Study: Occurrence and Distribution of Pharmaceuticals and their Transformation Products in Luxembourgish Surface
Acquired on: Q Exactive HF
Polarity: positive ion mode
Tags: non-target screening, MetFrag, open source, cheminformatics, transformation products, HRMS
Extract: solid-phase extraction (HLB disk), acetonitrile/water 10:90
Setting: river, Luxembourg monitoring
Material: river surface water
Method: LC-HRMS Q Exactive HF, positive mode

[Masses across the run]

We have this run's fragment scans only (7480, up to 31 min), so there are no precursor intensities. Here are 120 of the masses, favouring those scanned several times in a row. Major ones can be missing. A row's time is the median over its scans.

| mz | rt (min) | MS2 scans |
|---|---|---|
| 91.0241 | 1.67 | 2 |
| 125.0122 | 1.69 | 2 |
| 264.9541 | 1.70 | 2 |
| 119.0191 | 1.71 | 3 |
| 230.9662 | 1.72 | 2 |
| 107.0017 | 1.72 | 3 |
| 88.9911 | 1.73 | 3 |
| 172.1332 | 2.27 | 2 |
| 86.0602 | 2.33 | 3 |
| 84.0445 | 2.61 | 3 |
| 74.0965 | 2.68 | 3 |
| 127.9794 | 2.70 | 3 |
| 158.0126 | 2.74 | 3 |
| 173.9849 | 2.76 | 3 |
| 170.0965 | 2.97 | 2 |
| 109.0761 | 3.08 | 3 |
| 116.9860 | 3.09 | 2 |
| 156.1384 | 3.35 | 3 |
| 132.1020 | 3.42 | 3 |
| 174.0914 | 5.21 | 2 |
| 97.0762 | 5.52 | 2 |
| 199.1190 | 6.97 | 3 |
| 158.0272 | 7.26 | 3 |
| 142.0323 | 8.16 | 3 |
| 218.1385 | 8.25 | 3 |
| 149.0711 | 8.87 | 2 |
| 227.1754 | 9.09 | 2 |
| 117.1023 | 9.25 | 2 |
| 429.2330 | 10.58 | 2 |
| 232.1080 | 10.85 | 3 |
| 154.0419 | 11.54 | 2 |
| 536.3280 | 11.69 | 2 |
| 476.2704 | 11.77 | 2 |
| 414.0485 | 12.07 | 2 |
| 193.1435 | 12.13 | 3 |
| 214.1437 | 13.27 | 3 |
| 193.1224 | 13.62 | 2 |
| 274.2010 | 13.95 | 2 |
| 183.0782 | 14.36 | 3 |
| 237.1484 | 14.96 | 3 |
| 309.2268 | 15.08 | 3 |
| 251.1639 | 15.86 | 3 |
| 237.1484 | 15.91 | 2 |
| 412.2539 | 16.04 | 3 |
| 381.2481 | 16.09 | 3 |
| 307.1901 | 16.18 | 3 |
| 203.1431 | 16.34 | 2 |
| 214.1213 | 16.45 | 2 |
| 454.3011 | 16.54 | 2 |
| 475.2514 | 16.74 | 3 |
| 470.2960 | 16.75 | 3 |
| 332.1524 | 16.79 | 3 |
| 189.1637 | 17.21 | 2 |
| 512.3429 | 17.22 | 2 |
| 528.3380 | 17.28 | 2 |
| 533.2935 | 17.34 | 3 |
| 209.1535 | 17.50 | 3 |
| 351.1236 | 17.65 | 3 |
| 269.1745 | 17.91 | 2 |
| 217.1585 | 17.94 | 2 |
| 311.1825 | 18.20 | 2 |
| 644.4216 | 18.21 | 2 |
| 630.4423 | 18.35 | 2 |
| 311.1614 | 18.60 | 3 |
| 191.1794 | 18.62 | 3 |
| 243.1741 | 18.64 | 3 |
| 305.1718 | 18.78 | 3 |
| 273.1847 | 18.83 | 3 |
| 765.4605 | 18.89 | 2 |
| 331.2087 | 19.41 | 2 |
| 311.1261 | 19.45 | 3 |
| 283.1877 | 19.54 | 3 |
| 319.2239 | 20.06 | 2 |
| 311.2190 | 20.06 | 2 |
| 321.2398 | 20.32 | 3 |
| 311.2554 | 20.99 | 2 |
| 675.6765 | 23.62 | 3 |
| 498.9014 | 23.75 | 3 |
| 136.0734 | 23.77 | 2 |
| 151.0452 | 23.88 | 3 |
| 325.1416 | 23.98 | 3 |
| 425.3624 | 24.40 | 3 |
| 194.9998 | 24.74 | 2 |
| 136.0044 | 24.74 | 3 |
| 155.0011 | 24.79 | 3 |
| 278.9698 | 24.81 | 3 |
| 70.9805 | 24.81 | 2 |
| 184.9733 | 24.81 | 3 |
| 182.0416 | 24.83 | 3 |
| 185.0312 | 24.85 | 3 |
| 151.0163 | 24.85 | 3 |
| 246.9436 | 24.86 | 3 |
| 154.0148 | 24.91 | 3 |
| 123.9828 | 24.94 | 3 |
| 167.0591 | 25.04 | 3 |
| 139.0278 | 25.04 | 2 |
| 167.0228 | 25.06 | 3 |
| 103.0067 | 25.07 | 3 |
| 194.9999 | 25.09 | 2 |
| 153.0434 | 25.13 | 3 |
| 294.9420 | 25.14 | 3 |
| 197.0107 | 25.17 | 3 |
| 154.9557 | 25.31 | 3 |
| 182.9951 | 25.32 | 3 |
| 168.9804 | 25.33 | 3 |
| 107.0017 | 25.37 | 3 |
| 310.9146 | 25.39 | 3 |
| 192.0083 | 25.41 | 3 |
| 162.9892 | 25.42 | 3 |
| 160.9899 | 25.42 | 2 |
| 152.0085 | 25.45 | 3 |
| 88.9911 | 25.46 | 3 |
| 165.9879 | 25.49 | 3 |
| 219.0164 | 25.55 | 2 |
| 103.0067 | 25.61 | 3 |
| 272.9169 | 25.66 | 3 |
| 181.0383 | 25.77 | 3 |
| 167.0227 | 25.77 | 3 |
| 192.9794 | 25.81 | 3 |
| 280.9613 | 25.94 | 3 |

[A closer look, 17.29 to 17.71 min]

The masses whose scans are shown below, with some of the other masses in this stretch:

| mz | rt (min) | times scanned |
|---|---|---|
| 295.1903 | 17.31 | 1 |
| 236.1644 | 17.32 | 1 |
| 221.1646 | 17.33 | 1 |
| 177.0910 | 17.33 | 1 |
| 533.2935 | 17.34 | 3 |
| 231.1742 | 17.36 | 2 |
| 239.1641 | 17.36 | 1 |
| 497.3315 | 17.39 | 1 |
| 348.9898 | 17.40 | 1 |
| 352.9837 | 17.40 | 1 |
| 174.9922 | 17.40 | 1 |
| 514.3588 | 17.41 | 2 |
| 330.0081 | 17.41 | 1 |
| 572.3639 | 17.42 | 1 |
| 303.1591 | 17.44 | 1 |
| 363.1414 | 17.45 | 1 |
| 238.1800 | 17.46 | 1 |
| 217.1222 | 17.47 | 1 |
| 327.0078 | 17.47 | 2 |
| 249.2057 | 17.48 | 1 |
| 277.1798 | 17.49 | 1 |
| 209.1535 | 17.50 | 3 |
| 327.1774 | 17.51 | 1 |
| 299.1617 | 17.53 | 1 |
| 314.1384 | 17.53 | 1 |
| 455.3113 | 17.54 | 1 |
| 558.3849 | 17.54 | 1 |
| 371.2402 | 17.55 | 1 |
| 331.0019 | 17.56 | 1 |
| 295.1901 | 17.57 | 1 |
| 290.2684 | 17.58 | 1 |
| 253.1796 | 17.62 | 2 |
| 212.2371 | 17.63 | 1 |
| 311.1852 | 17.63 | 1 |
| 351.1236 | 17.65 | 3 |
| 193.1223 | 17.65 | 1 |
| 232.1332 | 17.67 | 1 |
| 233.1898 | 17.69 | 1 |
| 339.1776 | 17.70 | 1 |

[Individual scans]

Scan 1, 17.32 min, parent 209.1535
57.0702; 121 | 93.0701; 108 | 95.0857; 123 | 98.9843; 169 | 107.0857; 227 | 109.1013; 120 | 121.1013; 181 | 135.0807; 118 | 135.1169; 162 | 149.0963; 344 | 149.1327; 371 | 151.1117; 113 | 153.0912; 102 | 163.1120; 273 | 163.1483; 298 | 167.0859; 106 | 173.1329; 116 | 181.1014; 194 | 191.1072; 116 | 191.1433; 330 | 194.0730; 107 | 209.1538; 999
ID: Composition C13H21O2+; not identified further. (p = 1.00).
Assigned peaks: 57.0702 = C4H9+; 93.0701 = C7H9+; 95.0857 = C7H11+; 107.0857 = C8H11+; 109.1013 = C8H13+; 121.1013 = C9H13+ (loss of C4H8O2); 135.0807 = C9H11O+ (loss of C4H10O); 135.1169 = C10H15+ (loss of C3H6O2); 149.0963 = C10H13O+ (loss of C3H8O); 149.1327 = C11H17+ (loss of C2H4O2); 151.1117 = C10H15O+ (loss of C3H6O); 153.0912 = C9H13O2+ (loss of C4H8); 163.1120 = C11H15O+ (loss of C2H6O); 163.1483 = C12H19+ (loss of CH2O2); 173.1329 = C13H17+ (loss of 2 H2O); 191.1433 = C13H19O+ (loss of H2O); 209.1538 = C13H21O2+ (precursor)

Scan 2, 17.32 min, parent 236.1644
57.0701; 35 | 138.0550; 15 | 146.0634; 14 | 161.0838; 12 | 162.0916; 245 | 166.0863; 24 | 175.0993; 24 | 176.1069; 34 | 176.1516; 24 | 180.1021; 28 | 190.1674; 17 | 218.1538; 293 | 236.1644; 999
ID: Likely formula C14H21NO2 ([M+H]+, ion C14H22NO2+). (p = 0.90).
Assigned peaks: 57.0701 = C4H9+; 138.0550 = C7H8NO2+ (loss of C7H14); 162.0916 = C10H12NO+ (loss of C4H10O); 166.0863 = C9H12NO2+ (loss of C5H10); 176.1069 = C11H14NO+ (loss of C3H8O); 180.1021 = C10H14NO2+ (loss of C4H8); 218.1538 = C14H20NO+ (loss of H2O); 236.1644 = C14H22NO2+ (precursor)

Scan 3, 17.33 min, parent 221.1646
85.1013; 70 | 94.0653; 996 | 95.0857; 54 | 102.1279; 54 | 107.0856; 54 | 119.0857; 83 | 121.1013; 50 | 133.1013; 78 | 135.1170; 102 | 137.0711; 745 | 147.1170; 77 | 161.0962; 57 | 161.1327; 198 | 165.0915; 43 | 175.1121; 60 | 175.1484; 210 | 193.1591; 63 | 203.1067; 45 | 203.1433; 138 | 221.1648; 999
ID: Likely formula C13H20N2O ([M+H]+, ion C13H21N2O+). (p = 1.00). Likely class: Benzene and substituted derivatives.
Assigned peaks: 85.1013 = C6H13+; 94.0653 = C6H8N+; 95.0857 = C7H11+; 102.1279 = C6H16N+; 107.0856 = C8H11+; 119.0857 = C9H11+; 121.1013 = C9H13+; 133.1013 = C10H13+ (loss of C3H8N2O); 135.1170 = C10H15+ (loss of C3H6N2O); 137.0711 = C7H9N2O+ (loss of C6H12); 147.1170 = C11H15+ (loss of C2H6N2O); 161.0962 = C11H13O+ (loss of C2H8N2); 161.1327 = C12H17+ (loss of CH4N2O); 175.1121 = C12H15O+ (loss of CH6N2); 221.1648 = C13H21N2O+ (precursor)

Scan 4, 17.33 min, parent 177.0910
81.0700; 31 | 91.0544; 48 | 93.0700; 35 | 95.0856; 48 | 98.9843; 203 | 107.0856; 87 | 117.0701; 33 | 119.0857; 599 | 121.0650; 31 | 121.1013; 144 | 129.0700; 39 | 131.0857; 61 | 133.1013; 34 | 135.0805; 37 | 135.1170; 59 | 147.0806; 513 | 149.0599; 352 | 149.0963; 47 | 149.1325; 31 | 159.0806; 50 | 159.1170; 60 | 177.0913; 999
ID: Composition C11H13O2+; not identified further. (p = 1.00).
Assigned peaks: 81.0700 = C6H9+ (loss of C5H4O2); 91.0544 = C7H7+ (loss of C4H6O2); 93.0700 = C7H9+ (loss of C4H4O2); 95.0856 = C7H11+ (loss of C4H2O2); 107.0856 = C8H11+ (loss of C3H2O2); 117.0701 = C9H9+ (loss of C2H4O2); 119.0857 = C9H11+ (loss of C2H2O2); 121.0650 = C8H9O+ (loss of C3H4O); 121.1013 = C9H13+ (loss of C2O2); 129.0700 = C10H9+ (loss of CH4O2); 131.0857 = C10H11+ (loss of CH2O2); 133.1013 = C10H13+ (loss of CO2); 135.0805 = C9H11O+ (loss of C2H2O); 147.0806 = C10H11O+ (loss of CH2O); 149.0599 = C9H9O2+ (loss of C2H4); 149.0963 = C10H13O+ (loss of CO); 159.0806 = C11H11O+ (loss of H2O); 177.0913 = C11H13O2+ (precursor)

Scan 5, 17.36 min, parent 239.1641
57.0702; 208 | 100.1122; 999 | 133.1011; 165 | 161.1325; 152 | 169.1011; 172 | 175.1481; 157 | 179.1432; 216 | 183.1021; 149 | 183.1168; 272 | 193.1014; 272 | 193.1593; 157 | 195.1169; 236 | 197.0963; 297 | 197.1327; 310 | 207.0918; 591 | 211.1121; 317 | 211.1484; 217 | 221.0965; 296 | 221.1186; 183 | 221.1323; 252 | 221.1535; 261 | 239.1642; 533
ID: Best ion formula, uncertain: C14H23O3+.

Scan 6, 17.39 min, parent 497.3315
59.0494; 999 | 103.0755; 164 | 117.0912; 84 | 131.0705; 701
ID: Composition C24H49O10+; not identified further. (p = 0.97).
Assigned peaks: 59.0494 = C3H7O+; 103.0755 = C5H11O2+; 117.0912 = C6H13O2+; 131.0705 = C6H11O3+

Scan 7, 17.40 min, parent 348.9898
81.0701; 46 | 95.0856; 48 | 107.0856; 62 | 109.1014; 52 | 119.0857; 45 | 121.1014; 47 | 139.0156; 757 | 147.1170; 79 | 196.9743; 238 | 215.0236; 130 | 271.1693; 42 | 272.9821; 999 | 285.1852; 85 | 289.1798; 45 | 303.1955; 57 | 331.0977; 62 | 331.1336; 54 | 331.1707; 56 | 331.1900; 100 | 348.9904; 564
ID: [M+Na]+ of C9H18Cl3O4P; probably Tris(1-chloro-2-propyl)phosphate, CC(CCl)OP(=O)(OC(C)CCl)OC(C)CCl or a near isomer. (p = 0.83). Likely class: Organic phosphoric acids and derivatives.
Structure candidates for C9H18Cl3O4P [M+Na]+, most likely first: 37% Tris(1-chloro-2-propyl)phosphate, CC(CCl)OP(=O)(OC(C)CCl)OC(C)CCl; 7% Tris(3-chloropropyl) phosphate, O=P(OCCCCl)(OCCCCl)OCCCCl; 5% Tris(2-chloropropyl) phosphate, CC(Cl)COP(=O)(OCC(C)Cl)OCC(C)Cl; 51% other
Assigned peaks: 81.0701 = C6H9+; 95.0856 = C7H11+; 107.0856 = C8H11+; 109.1014 = C8H13+; 119.0857 = C9H11+; 121.1014 = C9H13+; 348.9904 = C9H18Cl3NaO4P+ (precursor)

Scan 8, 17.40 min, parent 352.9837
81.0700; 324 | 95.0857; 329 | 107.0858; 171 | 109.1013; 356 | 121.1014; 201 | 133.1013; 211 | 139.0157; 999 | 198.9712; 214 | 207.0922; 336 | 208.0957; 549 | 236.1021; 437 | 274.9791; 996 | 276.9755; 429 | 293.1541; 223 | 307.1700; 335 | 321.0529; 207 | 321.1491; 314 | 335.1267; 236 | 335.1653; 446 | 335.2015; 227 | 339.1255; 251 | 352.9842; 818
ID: Reads as inorganic or metal-containing ion. This scan alone may not settle the call. (p = 0.78)

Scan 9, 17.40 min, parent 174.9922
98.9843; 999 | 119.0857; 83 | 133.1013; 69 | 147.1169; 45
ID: Not annotated.

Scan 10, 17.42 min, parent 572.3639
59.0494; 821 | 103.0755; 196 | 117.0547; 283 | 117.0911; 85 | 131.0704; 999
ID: Likely formula C26H50O12 ([M+NH4]+, ion C26H54NO12+). (p = 0.98).
Assigned peaks: 59.0494 = C3H7O+; 103.0755 = C5H11O2+; 117.0547 = C5H9O3+; 117.0911 = C6H13O2+; 131.0704 = C6H11O3+

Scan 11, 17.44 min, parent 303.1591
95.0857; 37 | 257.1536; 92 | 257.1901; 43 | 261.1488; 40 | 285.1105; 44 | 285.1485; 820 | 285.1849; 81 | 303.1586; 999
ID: Composition C18H23O4+; not identified further. (p = 0.99).
Assigned peaks: 95.0857 = C7H11+; 257.1536 = C17H21O2+ (loss of CH2O2); 261.1488 = C16H21O3+ (loss of C2H2O); 285.1485 = C18H21O3+ (loss of H2O); 303.1586 = C18H23O4+ (precursor)

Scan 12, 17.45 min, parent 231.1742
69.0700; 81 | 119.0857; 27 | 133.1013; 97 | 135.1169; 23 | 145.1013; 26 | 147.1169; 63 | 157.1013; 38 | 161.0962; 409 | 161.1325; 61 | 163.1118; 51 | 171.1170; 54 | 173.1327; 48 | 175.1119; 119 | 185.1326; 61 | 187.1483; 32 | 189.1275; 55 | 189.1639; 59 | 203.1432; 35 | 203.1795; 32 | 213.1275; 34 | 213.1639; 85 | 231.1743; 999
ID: Composition C16H23O+; not identified further. (p = 0.99).
Assigned peaks: 69.0700 = C5H9+; 119.0857 = C9H11+; 133.1013 = C10H13+ (loss of C6H10O); 135.1169 = C10H15+ (loss of C6H8O); 145.1013 = C11H13+ (loss of C5H10O); 147.1169 = C11H15+ (loss of C5H8O); 157.1013 = C12H13+ (loss of C4H10O); 161.0962 = C11H13O+ (loss of C5H10); 161.1325 = C12H17+ (loss of C4H6O); 163.1118 = C11H15O+ (loss of C5H8); 171.1170 = C13H15+ (loss of C3H8O); 173.1327 = C13H17+ (loss of C3H6O); 175.1119 = C12H15O+ (loss of C4H8); 185.1326 = C14H17+ (loss of C2H6O); 187.1483 = C14H19+ (loss of C2H4O); 189.1275 = C13H17O+ (loss of C3H6); 189.1639 = C14H21+ (loss of C2H2O); 203.1432 = C14H19O+ (loss of C2H4); 203.1795 = C15H23+ (loss of CO); 213.1639 = C16H21+ (loss of H2O); 231.1743 = C16H23O+ (precursor)

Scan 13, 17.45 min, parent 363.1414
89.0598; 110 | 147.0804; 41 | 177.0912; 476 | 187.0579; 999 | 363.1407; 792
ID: Likely formula C17H24O7 ([M+Na]+, ion C17H24NaO7+). (p = 0.90).
Assigned peaks: 89.0598 = C4H9O2+; 147.0804 = C10H11O+; 177.0912 = C11H13O2+; 187.0579 = C6H12NaO5+; 363.1407 = C17H24NaO7+ (precursor)

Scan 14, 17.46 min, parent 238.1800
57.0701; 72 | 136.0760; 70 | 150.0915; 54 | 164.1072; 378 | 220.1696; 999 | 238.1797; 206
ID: Likely formula C14H23NO2 ([M+H]+, ion C14H24NO2+). (p = 0.99).
Assigned peaks: 57.0701 = C4H9+; 136.0760 = C8H10NO+; 150.0915 = C9H12NO+ (loss of C5H12O); 164.1072 = C10H14NO+ (loss of C4H10O); 220.1696 = C14H22NO+ (loss of H2O); 238.1797 = C14H24NO2+ (precursor)

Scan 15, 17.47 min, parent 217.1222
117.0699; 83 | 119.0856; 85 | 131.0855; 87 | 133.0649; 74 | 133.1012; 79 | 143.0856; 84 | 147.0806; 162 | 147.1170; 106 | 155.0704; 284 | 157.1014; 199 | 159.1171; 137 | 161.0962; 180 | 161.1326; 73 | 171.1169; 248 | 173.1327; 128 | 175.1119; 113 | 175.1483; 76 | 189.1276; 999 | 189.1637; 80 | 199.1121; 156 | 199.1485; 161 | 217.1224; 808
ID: Composition C14H17O2+; not identified further. (p = 0.99).
Assigned peaks: 117.0699 = C9H9+; 119.0856 = C9H11+ (loss of C5H6O2); 131.0855 = C10H11+ (loss of C4H6O2); 133.0649 = C9H9O+ (loss of C5H8O); 133.1012 = C10H13+ (loss of C4H4O2); 143.0856 = C11H11+ (loss of C3H6O2); 147.0806 = C10H11O+ (loss of C4H6O); 147.1170 = C11H15+ (loss of C3H2O2); 157.1014 = C12H13+ (loss of C2H4O2); 159.1171 = C12H15+ (loss of C2H2O2); 161.0962 = C11H13O+ (loss of C3H4O); 161.1326 = C12H17+ (loss of C2O2); 171.1169 = C13H15+ (loss of CH2O2); 173.1327 = C13H17+ (loss of CO2); 175.1119 = C12H15O+ (loss of C2H2O); 189.1276 = C13H17O+ (loss of CO); 199.1121 = C14H15O+ (loss of H2O); 217.1224 = C14H17O2+ (precursor)

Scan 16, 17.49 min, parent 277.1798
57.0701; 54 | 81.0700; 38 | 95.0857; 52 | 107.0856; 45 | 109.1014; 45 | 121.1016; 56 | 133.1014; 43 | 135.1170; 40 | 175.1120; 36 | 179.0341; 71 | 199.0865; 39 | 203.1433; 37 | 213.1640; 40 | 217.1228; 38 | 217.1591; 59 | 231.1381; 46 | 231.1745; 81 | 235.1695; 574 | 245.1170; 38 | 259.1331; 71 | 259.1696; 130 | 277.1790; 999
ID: Composition C17H25O3+; not identified further. (p = 0.99).
Assigned peaks: 57.0701 = C4H9+; 81.0700 = C6H9+; 95.0857 = C7H11+; 107.0856 = C8H11+; 109.1014 = C8H13+; 121.1016 = C9H13+; 133.1014 = C10H13+; 135.1170 = C10H15+; 175.1120 = C12H15O+; 203.1433 = C14H19O+ (loss of C3H6O2); 213.1640 = C16H21+ (loss of CH2O2 + H2O); 217.1228 = C14H17O2+ (loss of C3H8O); 217.1591 = C15H21O+ (loss of C2H4O2); 231.1381 = C15H19O2+ (loss of C2H6O); 231.1745 = C16H23O+ (loss of CH2O2); 235.1695 = C15H23O2+ (loss of C2H2O); 259.1696 = C17H23O2+ (loss of H2O); 277.1790 = C17H25O3+ (precursor)

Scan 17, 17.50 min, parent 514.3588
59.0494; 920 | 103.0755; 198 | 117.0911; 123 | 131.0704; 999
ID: Likely formula C24H48O10 ([M+NH4]+, ion C24H52NO10+). (p = 0.98).
Structure candidates for C24H48O10 [M+NH4]+, most likely first: 16% CC(O)COC(C)COC(C)COC(C)COC(C)COC(C)COC(C)COC(C)C(=O)O (in silico); 8% CC(O)COC(C)COC(C)COC(C)C(=O)OC(C)COC(C)COC(C)COC(C)CO; 4% CC(O)COC(C)COC(C)COC(C)COC(C)COC(C)COC(C)COCCC(=O)O; 72% other
Assigned peaks: 59.0494 = C3H7O+; 103.0755 = C5H11O2+; 117.0911 = C6H13O2+; 131.0704 = C6H11O3+

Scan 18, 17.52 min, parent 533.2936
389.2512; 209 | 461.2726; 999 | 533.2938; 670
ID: Likely formula C24H46O11 ([M+Na]+, ion C24H46NaO11+). (p = 0.75).
Assigned peaks: 389.2512 = C18H38NaO7+; 461.2726 = C21H42NaO9+ (loss of C3H4O2); 533.2938 = C24H46NaO11+ (precursor)

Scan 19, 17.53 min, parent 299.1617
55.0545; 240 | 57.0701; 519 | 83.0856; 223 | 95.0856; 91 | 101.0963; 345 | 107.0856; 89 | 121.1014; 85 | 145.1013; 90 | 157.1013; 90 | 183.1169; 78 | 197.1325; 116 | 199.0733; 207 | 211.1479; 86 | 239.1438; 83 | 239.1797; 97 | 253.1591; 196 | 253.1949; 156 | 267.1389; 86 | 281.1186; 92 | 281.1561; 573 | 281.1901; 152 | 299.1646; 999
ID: By mass alone: 157.1013 C12H13+, 145.1013 C11H13+, 121.1014 C9H13+, 107.0856 C8H11+, 101.0963 C6H13O+, 95.0856 C7H11+, 83.0856 C6H11+, 57.0701 C4H9+, 55.0545 C4H7+.

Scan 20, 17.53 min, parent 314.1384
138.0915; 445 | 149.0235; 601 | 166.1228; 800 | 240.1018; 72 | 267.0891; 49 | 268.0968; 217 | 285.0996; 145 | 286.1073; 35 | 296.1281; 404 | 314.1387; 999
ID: Level 2: 2-[4-(Diethylamino)-2-hydroxybenzoyl]benzoic acid | C18H19NO4 | [M+H]+ | CCN(CC)c1ccc(C(=O)c2ccccc2C(=O)O)c(O)c1.
Assigned peaks: 138.0915 = C8H12NO+; 149.0235 = C8H5O3+ (piece *C(=O)c1ccccc1C(=O)O); 166.1228 = C10H16NO+ (piece *c1ccc(N(CC)CC)cc1O); 240.1018 = C15H14NO2+ (loss of C3H6O2); 268.0968 = C16H14NO3+ (loss of C2H6O); 285.0996 = C16H15NO4+•; 286.1073 = C16H16NO4+ (loss of C2H4); 296.1281 = C18H18NO3+ (loss of H2O); 314.1387 = C18H20NO4+ (precursor)

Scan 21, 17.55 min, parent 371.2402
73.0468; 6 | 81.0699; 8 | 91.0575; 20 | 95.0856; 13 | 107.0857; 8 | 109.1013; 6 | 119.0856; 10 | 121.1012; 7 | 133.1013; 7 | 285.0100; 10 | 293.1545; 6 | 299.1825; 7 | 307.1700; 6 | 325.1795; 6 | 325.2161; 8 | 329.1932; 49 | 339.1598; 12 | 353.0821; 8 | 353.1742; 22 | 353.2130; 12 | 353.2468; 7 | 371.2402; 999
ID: Best ion formula, uncertain: C18H36NaO6+. (p = 0.86).
Assigned peaks: 81.0699 = C6H9+; 95.0856 = C7H11+; 107.0857 = C8H11+; 109.1013 = C8H13+; 119.0856 = C9H11+; 121.1012 = C9H13+; 133.1013 = C10H13+; 299.1825 = C14H28NaO5+ (loss of C4H8O); 329.1932 = C15H30NaO6+ (loss of C3H6); 371.2402 = C18H36NaO6+ (precursor)

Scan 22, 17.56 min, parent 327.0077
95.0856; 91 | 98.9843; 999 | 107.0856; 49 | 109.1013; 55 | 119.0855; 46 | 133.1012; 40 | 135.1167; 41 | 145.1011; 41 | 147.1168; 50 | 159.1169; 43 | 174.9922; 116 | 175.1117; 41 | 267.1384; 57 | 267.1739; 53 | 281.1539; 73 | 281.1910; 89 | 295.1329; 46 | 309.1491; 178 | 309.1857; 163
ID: Comes out with scan 7, and the two masses fit one molecule, C9H18Cl3O4P, as [M+Na]+ there and [M+H]+ here. The ion is then C9H19Cl3O4P+.
Assigned peaks: 95.0856 = C7H11+; 107.0856 = C8H11+; 109.1013 = C8H13+; 119.0855 = C9H11+

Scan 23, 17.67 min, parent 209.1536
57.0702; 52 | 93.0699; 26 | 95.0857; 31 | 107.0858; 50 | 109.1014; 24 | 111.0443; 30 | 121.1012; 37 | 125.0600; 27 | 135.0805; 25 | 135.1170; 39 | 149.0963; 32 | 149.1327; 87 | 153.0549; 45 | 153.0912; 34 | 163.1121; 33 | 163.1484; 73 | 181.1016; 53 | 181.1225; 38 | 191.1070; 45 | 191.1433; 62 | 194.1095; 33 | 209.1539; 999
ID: Composition C13H21O2+; not identified further. (p = 1.00).
Assigned peaks: 57.0702 = C4H9+; 93.0699 = C7H9+; 95.0857 = C7H11+; 107.0858 = C8H11+; 109.1014 = C8H13+; 111.0443 = C6H7O2+ (loss of C7H14); 121.1012 = C9H13+ (loss of C4H8O2); 125.0600 = C7H9O2+ (loss of C6H12); 135.0805 = C9H11O+ (loss of C4H10O); 135.1170 = C10H15+ (loss of C3H6O2); 149.0963 = C10H13O+ (loss of C3H8O); 149.1327 = C11H17+ (loss of C2H4O2); 153.0912 = C9H13O2+ (loss of C4H8); 163.1121 = C11H15O+ (loss of C2H6O); 163.1484 = C12H19+ (loss of CH2O2); 181.1225 = C11H17O2+ (loss of C2H4); 191.1433 = C13H19O+ (loss of H2O); 209.1539 = C13H21O2+ (precursor)

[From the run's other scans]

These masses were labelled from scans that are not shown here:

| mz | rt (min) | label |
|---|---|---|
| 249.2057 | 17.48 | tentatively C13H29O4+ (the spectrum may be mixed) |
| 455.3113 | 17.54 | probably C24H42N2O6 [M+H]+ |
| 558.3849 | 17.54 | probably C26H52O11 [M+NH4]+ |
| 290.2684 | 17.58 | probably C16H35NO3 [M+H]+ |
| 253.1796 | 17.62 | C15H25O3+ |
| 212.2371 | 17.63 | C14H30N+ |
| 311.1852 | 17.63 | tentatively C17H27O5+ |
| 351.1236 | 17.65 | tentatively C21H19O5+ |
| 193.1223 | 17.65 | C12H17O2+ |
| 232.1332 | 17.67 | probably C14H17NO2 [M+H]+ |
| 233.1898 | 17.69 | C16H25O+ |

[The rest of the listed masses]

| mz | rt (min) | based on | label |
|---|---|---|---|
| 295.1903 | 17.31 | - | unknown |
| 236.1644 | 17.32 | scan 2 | probably C14H21NO2 [M+H]+ |
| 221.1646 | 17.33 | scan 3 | probably C13H20N2O [M+H]+ |
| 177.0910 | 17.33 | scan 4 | C11H13O2+ |
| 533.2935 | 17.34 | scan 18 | probably C24H46O11 [M+Na]+ |
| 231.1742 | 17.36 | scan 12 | C16H23O+ |
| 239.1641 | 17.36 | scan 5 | tentatively C14H23O3+ |
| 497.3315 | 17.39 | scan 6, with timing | probably [M+H]+ of the molecule that gives 514.3588 (C24H48O10) |
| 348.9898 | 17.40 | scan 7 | likely Tris(1-chloro-2-propyl)phosphate or an isomer, C9H18Cl3O4P [M+Na]+, usually a lab contaminant |
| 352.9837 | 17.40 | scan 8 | probably an inorganic or metal-containing ion |
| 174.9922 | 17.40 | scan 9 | unknown |
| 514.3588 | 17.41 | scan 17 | probably C24H48O10 [M+NH4]+ |
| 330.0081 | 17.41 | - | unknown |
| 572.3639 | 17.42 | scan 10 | probably C26H50O12 [M+NH4]+ |
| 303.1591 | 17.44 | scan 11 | C18H23O4+ |
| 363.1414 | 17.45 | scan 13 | probably C17H24O7 [M+Na]+ |
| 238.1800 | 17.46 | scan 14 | probably C14H23NO2 [M+H]+ |
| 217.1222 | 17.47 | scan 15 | C14H17O2+ |
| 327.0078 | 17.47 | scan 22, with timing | probably [M+H]+ of the molecule that gives 348.9898 (likely Tris(1-chloro-2-propyl)phosphate or an isomer), usually a lab contaminant |
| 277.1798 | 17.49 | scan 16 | C17H25O3+ |
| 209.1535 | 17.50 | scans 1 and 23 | C13H21O2+ |
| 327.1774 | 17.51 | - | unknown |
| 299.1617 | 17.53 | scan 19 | unknown |
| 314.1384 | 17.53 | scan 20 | putatively 2-[4-(Diethylamino)-2-hydroxybenzoyl]benzoic acid, C18H19NO4 [M+H]+, usually a lab contaminant |
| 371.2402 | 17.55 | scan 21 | tentatively C18H36NaO6+ |
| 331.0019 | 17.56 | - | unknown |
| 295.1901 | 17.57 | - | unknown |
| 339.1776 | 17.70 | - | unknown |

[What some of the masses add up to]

- At 17.40 min, 2 masses probably come from one molecule, likely Tris(1-chloro-2-propyl)phosphate or an isomer (C9H18Cl3O4P), usually a lab contaminant: 348.9898 [M+Na]+ and 327.0078 [M+H]+.
- At 17.41 min, 2 masses probably come from one molecule, C24H48O10: 514.3588 [M+NH4]+ and 497.3315 [M+H]+.